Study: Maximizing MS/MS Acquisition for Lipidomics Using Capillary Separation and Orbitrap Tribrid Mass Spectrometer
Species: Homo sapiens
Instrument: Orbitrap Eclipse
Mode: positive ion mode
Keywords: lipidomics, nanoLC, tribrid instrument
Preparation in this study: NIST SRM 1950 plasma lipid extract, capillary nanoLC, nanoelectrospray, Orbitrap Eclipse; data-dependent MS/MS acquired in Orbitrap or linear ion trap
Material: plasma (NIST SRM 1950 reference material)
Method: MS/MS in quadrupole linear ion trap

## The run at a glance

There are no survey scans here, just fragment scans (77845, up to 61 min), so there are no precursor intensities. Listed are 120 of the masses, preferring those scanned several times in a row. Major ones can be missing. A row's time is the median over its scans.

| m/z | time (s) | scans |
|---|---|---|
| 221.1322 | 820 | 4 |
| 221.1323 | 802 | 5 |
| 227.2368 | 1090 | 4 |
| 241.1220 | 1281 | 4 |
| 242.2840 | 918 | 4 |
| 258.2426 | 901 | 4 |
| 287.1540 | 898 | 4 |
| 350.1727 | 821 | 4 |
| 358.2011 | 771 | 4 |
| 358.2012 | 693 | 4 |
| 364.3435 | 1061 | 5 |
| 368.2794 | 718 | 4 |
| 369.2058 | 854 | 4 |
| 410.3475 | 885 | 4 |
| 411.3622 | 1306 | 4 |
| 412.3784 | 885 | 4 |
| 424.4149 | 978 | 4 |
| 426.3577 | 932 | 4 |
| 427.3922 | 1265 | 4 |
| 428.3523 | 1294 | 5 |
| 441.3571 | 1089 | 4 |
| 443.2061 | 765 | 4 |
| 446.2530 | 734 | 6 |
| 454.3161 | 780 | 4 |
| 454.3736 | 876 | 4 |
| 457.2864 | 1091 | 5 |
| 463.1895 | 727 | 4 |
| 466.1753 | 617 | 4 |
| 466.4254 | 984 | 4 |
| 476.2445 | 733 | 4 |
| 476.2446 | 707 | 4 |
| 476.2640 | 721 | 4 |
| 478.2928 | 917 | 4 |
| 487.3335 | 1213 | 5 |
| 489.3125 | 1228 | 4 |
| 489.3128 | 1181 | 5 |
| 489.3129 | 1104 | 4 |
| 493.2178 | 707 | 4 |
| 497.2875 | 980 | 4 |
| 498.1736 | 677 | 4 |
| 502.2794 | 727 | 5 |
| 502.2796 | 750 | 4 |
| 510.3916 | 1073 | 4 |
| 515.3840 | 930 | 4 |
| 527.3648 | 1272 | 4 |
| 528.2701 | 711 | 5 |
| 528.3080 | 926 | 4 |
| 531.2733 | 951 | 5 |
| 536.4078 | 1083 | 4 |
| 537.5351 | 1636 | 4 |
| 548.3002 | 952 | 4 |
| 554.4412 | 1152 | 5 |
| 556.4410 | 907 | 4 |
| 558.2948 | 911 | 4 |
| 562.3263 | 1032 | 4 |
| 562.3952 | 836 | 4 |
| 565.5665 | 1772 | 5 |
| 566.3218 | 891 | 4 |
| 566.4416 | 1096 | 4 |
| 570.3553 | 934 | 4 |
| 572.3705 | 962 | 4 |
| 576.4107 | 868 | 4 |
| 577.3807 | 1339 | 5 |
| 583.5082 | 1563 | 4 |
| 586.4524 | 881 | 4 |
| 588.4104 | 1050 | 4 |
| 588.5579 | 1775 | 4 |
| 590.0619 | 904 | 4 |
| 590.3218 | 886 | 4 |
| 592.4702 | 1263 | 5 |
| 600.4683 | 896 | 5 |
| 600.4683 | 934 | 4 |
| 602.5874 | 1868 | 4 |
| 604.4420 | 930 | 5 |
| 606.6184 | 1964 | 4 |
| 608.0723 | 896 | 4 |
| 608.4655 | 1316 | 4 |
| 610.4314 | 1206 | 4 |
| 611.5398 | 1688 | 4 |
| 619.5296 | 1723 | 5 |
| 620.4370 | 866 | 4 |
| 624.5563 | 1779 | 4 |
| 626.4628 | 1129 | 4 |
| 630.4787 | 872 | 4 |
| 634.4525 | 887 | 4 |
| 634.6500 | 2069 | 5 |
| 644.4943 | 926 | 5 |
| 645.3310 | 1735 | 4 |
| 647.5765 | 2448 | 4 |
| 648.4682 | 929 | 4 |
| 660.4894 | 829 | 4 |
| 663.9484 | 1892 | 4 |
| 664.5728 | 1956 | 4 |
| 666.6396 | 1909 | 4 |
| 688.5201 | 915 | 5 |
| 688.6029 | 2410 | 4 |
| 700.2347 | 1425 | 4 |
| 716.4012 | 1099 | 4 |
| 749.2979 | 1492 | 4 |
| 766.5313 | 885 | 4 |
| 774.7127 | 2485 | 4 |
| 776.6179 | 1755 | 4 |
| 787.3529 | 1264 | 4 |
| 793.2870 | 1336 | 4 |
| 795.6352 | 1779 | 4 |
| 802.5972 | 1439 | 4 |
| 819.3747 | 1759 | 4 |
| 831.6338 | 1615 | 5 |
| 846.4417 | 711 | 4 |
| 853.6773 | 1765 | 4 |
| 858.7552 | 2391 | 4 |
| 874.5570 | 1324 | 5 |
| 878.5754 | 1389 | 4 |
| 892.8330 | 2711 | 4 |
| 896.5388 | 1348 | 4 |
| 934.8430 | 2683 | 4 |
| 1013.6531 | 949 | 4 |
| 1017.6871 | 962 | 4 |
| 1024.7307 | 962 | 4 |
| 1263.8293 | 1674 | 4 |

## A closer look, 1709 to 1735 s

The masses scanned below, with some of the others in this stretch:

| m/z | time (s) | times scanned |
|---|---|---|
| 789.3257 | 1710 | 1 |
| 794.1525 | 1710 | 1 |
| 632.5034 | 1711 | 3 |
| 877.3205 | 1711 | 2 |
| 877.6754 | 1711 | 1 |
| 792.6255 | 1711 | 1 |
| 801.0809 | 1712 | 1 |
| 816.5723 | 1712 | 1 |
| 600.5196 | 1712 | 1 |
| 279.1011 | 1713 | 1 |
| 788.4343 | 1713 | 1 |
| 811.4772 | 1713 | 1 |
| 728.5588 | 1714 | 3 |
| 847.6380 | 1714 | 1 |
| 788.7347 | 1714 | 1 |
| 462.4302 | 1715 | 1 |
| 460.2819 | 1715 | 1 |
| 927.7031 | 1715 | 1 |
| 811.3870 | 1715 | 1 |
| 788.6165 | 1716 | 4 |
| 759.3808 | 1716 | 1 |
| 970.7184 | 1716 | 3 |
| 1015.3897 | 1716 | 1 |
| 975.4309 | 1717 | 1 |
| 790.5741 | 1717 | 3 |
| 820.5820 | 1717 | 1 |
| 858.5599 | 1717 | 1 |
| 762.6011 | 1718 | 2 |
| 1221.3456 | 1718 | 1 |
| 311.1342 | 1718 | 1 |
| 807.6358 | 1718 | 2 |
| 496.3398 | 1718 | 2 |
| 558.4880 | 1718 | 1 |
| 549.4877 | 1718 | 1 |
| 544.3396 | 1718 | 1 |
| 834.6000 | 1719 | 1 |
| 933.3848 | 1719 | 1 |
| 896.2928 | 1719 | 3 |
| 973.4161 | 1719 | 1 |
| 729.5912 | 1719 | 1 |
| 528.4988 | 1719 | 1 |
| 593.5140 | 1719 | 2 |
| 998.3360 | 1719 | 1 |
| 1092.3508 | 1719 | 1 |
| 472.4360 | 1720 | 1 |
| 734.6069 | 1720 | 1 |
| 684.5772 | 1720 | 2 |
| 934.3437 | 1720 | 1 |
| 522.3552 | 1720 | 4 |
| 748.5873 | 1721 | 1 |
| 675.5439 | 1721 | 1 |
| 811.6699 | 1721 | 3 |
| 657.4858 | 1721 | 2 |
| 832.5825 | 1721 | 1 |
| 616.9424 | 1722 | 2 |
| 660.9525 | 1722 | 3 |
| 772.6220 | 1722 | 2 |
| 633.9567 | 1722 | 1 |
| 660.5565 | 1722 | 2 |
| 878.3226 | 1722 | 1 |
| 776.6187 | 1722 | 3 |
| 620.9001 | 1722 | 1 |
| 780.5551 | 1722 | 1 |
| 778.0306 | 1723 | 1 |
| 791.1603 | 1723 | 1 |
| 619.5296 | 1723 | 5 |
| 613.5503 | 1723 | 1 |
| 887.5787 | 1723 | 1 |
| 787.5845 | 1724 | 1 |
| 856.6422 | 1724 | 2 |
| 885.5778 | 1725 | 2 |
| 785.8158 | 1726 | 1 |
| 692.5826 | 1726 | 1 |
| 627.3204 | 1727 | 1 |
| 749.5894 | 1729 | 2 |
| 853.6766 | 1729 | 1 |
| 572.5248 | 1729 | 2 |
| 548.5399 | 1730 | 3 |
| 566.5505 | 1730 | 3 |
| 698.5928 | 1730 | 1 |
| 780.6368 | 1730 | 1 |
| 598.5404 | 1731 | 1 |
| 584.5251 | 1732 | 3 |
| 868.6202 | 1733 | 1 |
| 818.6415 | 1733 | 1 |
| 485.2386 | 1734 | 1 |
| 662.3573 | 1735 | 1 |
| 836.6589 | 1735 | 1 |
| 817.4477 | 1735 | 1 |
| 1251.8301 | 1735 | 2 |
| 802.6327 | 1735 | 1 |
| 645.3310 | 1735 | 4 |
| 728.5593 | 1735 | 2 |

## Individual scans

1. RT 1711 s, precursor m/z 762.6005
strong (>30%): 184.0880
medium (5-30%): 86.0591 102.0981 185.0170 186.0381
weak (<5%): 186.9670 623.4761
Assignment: Likely the lipid PC 34:0 (C42H84NO8P, [M+H]+). Estimated probability 0.74.
Annotated peaks: m/z 86.0591 C4H8NO+

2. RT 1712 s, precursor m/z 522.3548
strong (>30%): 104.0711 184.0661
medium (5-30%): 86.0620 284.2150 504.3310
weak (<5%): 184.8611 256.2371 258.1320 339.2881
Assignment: Composition C26H53NO7P+; not identified further. A better scan would help confirm this.

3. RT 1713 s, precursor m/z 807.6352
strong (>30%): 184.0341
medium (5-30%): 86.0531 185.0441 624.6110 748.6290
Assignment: Tentative composition C45H89N2NaO6P+. A better scan would help confirm this.

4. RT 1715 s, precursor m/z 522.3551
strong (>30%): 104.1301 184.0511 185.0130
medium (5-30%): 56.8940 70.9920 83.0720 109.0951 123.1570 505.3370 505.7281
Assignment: Composition C26H53NO7P+; not identified further. A better scan would help confirm this. Some main peaks are unassigned, so the spectrum may be mixed.

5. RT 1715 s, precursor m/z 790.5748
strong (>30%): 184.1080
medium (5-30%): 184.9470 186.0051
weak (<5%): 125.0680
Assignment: Likely the lipid PC O-38:7 (C46H81NO7P, [M]+). Estimated probability 0.72.

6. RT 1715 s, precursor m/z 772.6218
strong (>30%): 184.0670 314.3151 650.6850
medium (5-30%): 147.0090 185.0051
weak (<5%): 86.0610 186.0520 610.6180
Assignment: Tentative composition C44H87NO7P+. Some main peaks are unassigned, so the spectrum may be mixed.

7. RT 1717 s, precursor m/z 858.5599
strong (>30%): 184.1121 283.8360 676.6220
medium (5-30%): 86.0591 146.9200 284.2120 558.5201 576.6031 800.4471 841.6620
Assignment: Tentative composition C47H82NNaO9P+. This ion alone may not settle the call. Estimated probability 0.52.
Annotated peaks: m/z 86.0591 C4H8NO+ | m/z 184.1121 C13H14N+ | m/z 558.5201 C35H69NNaO2+

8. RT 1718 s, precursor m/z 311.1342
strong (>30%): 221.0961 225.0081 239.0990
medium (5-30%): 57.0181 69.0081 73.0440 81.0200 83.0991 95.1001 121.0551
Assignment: Reads as siloxane background ion. A better scan would help confirm this. Estimated probability 0.93.

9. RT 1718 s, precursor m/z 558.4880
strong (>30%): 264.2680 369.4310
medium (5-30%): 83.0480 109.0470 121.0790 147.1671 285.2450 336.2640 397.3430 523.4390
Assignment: Tentative composition C36H64NO3+.

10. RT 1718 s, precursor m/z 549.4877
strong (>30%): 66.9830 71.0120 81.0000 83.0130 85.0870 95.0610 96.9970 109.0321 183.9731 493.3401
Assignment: No formula scored well. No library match.

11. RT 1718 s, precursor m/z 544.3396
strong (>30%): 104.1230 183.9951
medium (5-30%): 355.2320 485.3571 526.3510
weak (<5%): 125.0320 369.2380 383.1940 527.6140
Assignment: Tentative composition C28H51NO7P+. Estimated probability 0.59.

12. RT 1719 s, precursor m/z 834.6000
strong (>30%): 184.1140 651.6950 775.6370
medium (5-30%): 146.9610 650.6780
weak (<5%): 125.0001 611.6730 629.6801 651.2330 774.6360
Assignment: Tentative composition C48H85NO8P+. Some main peaks are unassigned, so the spectrum may be mixed.

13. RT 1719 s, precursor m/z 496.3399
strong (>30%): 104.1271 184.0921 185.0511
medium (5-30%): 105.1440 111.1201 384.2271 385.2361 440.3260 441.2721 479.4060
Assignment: Composition C24H51NO7P+; not identified further. A better scan would help confirm this. Some main peaks are unassigned, so the spectrum may be mixed.

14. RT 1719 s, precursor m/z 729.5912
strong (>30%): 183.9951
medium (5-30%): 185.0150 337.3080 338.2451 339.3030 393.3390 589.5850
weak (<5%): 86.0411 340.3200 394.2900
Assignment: Tentative composition C41H82N2O6P+.

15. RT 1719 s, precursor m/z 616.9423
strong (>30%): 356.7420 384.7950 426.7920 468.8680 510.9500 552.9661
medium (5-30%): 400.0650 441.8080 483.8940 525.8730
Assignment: Reads as inorganic or metal-containing ion. Estimated probability 0.65.

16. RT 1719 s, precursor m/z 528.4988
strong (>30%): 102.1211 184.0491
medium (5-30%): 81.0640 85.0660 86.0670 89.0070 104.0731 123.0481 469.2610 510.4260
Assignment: Tentative composition C32H66NO4+. Some main peaks are unassigned, so the spectrum may be mixed.

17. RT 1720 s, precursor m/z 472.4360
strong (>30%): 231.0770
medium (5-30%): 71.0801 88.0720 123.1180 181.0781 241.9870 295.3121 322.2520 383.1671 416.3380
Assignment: Tentative composition C28H58NO4+. Some main peaks are unassigned, so the spectrum may be mixed.

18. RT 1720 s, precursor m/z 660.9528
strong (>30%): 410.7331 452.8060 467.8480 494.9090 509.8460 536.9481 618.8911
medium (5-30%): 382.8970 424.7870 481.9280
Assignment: Reads as inorganic or metal-containing ion. Estimated probability 0.65.

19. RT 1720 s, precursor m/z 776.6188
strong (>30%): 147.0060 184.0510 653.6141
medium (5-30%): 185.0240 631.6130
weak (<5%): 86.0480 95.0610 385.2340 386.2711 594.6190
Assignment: A weak lead: PC 35:0, C43H86NO8P, [M+H]+. A better scan would help confirm this. Estimated probability 0.69.
Annotated peaks: m/z 185.0240 C7H8NO3P+• | m/z 631.6130 C39H84O3P+

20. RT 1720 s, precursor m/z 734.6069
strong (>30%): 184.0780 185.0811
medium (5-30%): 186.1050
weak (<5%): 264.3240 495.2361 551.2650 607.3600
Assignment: Tentative composition C41H85NO7P+. A better scan would help confirm this. Some main peaks are unassigned, so the spectrum may be mixed.

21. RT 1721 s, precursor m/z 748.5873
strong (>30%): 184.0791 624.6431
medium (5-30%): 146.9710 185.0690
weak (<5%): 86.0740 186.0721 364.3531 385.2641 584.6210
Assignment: Tentative composition C41H83NO8P+. A better scan would help confirm this. Some main peaks are unassigned, so the spectrum may be mixed.

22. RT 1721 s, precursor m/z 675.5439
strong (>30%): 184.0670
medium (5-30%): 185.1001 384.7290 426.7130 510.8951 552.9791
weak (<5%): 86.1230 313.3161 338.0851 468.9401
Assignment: Composition C37H76N2O6P+; not identified further. Some main peaks are unassigned, so the spectrum may be mixed.

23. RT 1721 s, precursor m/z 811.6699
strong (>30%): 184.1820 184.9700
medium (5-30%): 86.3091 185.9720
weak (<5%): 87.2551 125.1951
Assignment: Likely the lipid SM 42:3;O2 (C47H91N2O6P, [M+H]+). This ion alone may not settle the call. Estimated probability 0.70.

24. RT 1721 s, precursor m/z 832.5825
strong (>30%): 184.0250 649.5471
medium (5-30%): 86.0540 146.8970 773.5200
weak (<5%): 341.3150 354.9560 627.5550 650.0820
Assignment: Tentative composition C48H83NO8P+. A better scan would help confirm this.

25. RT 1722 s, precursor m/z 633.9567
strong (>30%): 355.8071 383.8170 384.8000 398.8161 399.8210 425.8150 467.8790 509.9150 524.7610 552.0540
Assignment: Reads as inorganic or metal-containing ion. Estimated probability 0.65.

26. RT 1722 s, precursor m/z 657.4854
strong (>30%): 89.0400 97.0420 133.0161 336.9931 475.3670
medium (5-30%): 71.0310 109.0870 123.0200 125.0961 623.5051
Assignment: No formula scored well. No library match.

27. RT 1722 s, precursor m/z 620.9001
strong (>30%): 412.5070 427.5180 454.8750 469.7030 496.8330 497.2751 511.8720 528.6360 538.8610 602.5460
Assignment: Reads as inorganic or metal-containing ion. Estimated probability 0.65.

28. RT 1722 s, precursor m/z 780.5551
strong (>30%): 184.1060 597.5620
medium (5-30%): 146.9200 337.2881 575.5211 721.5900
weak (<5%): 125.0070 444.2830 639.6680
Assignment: Tentative composition C44H79NO8P+. A better scan would help confirm this. Some main peaks are unassigned, so the spectrum may be mixed.

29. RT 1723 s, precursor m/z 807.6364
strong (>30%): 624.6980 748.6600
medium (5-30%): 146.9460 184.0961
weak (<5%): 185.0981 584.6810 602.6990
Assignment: Composition C45H89N2NaO6P+; not identified further. A better scan would help confirm this. Some main peaks are unassigned, so the spectrum may be mixed.

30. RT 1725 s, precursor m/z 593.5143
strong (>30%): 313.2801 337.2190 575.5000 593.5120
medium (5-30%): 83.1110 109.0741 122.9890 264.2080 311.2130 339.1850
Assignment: Tentative composition C37H69O5+. Some main peaks are unassigned, so the spectrum may be mixed.

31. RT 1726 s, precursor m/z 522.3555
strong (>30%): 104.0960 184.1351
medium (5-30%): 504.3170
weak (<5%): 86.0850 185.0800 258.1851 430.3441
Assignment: Composition C26H53NO7P+; not identified further. A better scan would help confirm this. Some main peaks are unassigned, so the spectrum may be mixed.

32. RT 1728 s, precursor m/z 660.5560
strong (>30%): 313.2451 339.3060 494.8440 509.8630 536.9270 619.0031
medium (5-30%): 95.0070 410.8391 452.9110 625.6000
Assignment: Tentative composition C41H74NO5+. Some main peaks are unassigned, so the spectrum may be mixed.

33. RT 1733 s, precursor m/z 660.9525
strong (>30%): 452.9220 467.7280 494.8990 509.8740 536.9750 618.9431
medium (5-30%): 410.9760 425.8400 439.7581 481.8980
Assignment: Reads as inorganic or metal-containing ion. Estimated probability 0.65.

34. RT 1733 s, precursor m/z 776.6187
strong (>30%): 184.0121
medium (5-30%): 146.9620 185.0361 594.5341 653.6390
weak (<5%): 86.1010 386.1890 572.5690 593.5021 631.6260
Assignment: Tentative composition C43H87NO8P+. A better scan would help confirm this. Estimated probability 0.65.
Annotated peaks: m/z 185.0361 C8H10O3P+

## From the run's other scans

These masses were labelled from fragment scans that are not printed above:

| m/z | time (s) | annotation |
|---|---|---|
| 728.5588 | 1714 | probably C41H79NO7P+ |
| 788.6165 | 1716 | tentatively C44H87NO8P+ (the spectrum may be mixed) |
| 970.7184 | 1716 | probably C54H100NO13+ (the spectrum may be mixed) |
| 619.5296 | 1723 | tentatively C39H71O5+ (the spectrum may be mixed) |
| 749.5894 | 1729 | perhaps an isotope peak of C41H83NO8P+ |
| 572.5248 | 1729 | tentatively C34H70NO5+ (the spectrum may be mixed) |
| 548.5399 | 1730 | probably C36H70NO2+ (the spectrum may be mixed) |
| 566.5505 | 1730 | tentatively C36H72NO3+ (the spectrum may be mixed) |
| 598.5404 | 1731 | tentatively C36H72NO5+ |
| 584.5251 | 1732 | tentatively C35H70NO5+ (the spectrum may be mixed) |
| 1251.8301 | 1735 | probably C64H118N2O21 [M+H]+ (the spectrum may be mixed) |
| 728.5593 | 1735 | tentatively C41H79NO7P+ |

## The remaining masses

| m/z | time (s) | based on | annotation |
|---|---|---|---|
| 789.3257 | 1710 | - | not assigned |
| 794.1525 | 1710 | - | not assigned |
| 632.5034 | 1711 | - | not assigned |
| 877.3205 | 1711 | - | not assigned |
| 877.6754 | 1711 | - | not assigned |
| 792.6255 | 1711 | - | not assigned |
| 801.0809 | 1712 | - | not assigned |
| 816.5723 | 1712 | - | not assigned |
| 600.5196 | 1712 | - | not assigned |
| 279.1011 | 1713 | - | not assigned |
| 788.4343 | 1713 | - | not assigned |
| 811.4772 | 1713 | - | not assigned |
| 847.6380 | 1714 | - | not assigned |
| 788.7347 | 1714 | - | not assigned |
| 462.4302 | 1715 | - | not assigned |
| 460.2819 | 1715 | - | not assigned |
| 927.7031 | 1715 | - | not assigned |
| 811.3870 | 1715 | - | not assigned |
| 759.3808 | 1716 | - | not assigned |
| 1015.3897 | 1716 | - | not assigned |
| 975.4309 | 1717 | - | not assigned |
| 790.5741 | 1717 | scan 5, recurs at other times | likely PC O-38:7, C46H81NO7P [M]+ (perhaps background, or a peak's tail) |
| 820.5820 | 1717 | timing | probably [M+2Na-H]+ of the molecule that gives 776.6187 (tentatively PC 35:0) |
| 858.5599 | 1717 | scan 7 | tentatively C47H82NNaO9P+ |
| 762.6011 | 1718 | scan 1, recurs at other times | likely PC 34:0, C42H84NO8P [M+H]+ (perhaps background, or a peak's tail) |
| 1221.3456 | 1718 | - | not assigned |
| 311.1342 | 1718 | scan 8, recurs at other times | probably a siloxane background ion (perhaps background, or a peak's tail) |
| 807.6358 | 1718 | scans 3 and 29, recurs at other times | tentatively C45H89N2NaO6P+ (perhaps background, or a peak's tail) |
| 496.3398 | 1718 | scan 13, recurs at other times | probably C24H51NO7P+ (the spectrum may be mixed) (perhaps background, or a peak's tail) |
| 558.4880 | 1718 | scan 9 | tentatively C36H64NO3+ |
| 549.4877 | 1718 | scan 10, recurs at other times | not assigned (perhaps background, or a peak's tail) |
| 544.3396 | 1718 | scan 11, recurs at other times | tentatively C28H51NO7P+ (perhaps background, or a peak's tail) |
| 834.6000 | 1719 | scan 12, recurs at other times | tentatively C48H85NO8P+ (the spectrum may be mixed) (perhaps background, or a peak's tail) |
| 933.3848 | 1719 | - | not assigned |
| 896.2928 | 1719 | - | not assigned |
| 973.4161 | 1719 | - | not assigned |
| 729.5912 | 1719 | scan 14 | tentatively C41H82N2O6P+ |
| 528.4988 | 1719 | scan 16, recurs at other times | tentatively C32H66NO4+ (the spectrum may be mixed) (perhaps background, or a peak's tail) |
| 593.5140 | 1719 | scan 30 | tentatively C37H69O5+ (the spectrum may be mixed) |
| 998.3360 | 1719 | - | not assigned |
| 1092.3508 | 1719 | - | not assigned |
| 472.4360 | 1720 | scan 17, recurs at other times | tentatively C28H58NO4+ (the spectrum may be mixed) (perhaps background, or a peak's tail) |
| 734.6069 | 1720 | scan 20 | tentatively C41H85NO7P+ (the spectrum may be mixed) |
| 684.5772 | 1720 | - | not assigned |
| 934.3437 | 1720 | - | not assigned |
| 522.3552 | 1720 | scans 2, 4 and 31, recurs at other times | probably C26H53NO7P+ (perhaps background, or a peak's tail) |
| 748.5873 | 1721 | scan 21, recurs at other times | tentatively C41H83NO8P+ (the spectrum may be mixed) (perhaps background, or a peak's tail) |
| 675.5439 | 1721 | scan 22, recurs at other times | probably C37H76N2O6P+ (the spectrum may be mixed) (perhaps background, or a peak's tail) |
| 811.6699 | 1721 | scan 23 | likely SM 42:3;O2, C47H91N2O6P [M+H]+ |
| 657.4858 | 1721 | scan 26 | not assigned |
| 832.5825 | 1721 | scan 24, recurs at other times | tentatively C48H83NO8P+ (perhaps background, or a peak's tail) |
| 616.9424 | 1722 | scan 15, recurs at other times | probably an inorganic or metal-containing ion (perhaps background, or a peak's tail) |
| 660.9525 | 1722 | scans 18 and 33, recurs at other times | probably an inorganic or metal-containing ion (perhaps background, or a peak's tail) |
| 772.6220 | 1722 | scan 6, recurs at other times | tentatively C44H87NO7P+ (the spectrum may be mixed) (perhaps background, or a peak's tail) |
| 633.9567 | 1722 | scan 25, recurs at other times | probably an inorganic or metal-containing ion (perhaps background, or a peak's tail) |
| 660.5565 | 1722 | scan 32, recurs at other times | tentatively C41H74NO5+ (the spectrum may be mixed) (perhaps background, or a peak's tail) |
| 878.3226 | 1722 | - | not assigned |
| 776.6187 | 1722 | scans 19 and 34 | tentatively PC 35:0, C43H86NO8P [M+H]+ |
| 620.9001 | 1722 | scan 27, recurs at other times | probably an inorganic or metal-containing ion (perhaps background, or a peak's tail) |
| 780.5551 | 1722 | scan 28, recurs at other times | tentatively C44H79NO8P+ (the spectrum may be mixed) (perhaps background, or a peak's tail) |
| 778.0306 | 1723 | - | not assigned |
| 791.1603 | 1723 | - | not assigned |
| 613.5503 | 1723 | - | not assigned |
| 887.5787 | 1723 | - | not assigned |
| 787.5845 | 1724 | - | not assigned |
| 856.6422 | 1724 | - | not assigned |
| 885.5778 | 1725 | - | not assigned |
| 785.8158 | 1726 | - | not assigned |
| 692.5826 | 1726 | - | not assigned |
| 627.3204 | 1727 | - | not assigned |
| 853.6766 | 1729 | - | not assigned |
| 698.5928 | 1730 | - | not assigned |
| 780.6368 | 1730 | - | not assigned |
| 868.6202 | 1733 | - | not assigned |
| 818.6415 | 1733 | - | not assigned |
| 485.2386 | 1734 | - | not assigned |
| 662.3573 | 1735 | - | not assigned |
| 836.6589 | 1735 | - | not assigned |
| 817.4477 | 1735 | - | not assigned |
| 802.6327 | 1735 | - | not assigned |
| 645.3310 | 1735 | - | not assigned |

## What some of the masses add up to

- At 1722 s, 2 masses probably come from one molecule, tentatively PC 35:0 (C43H86NO8P): 776.6187 [M+H]+ and 820.5820 [M+2Na-H]+.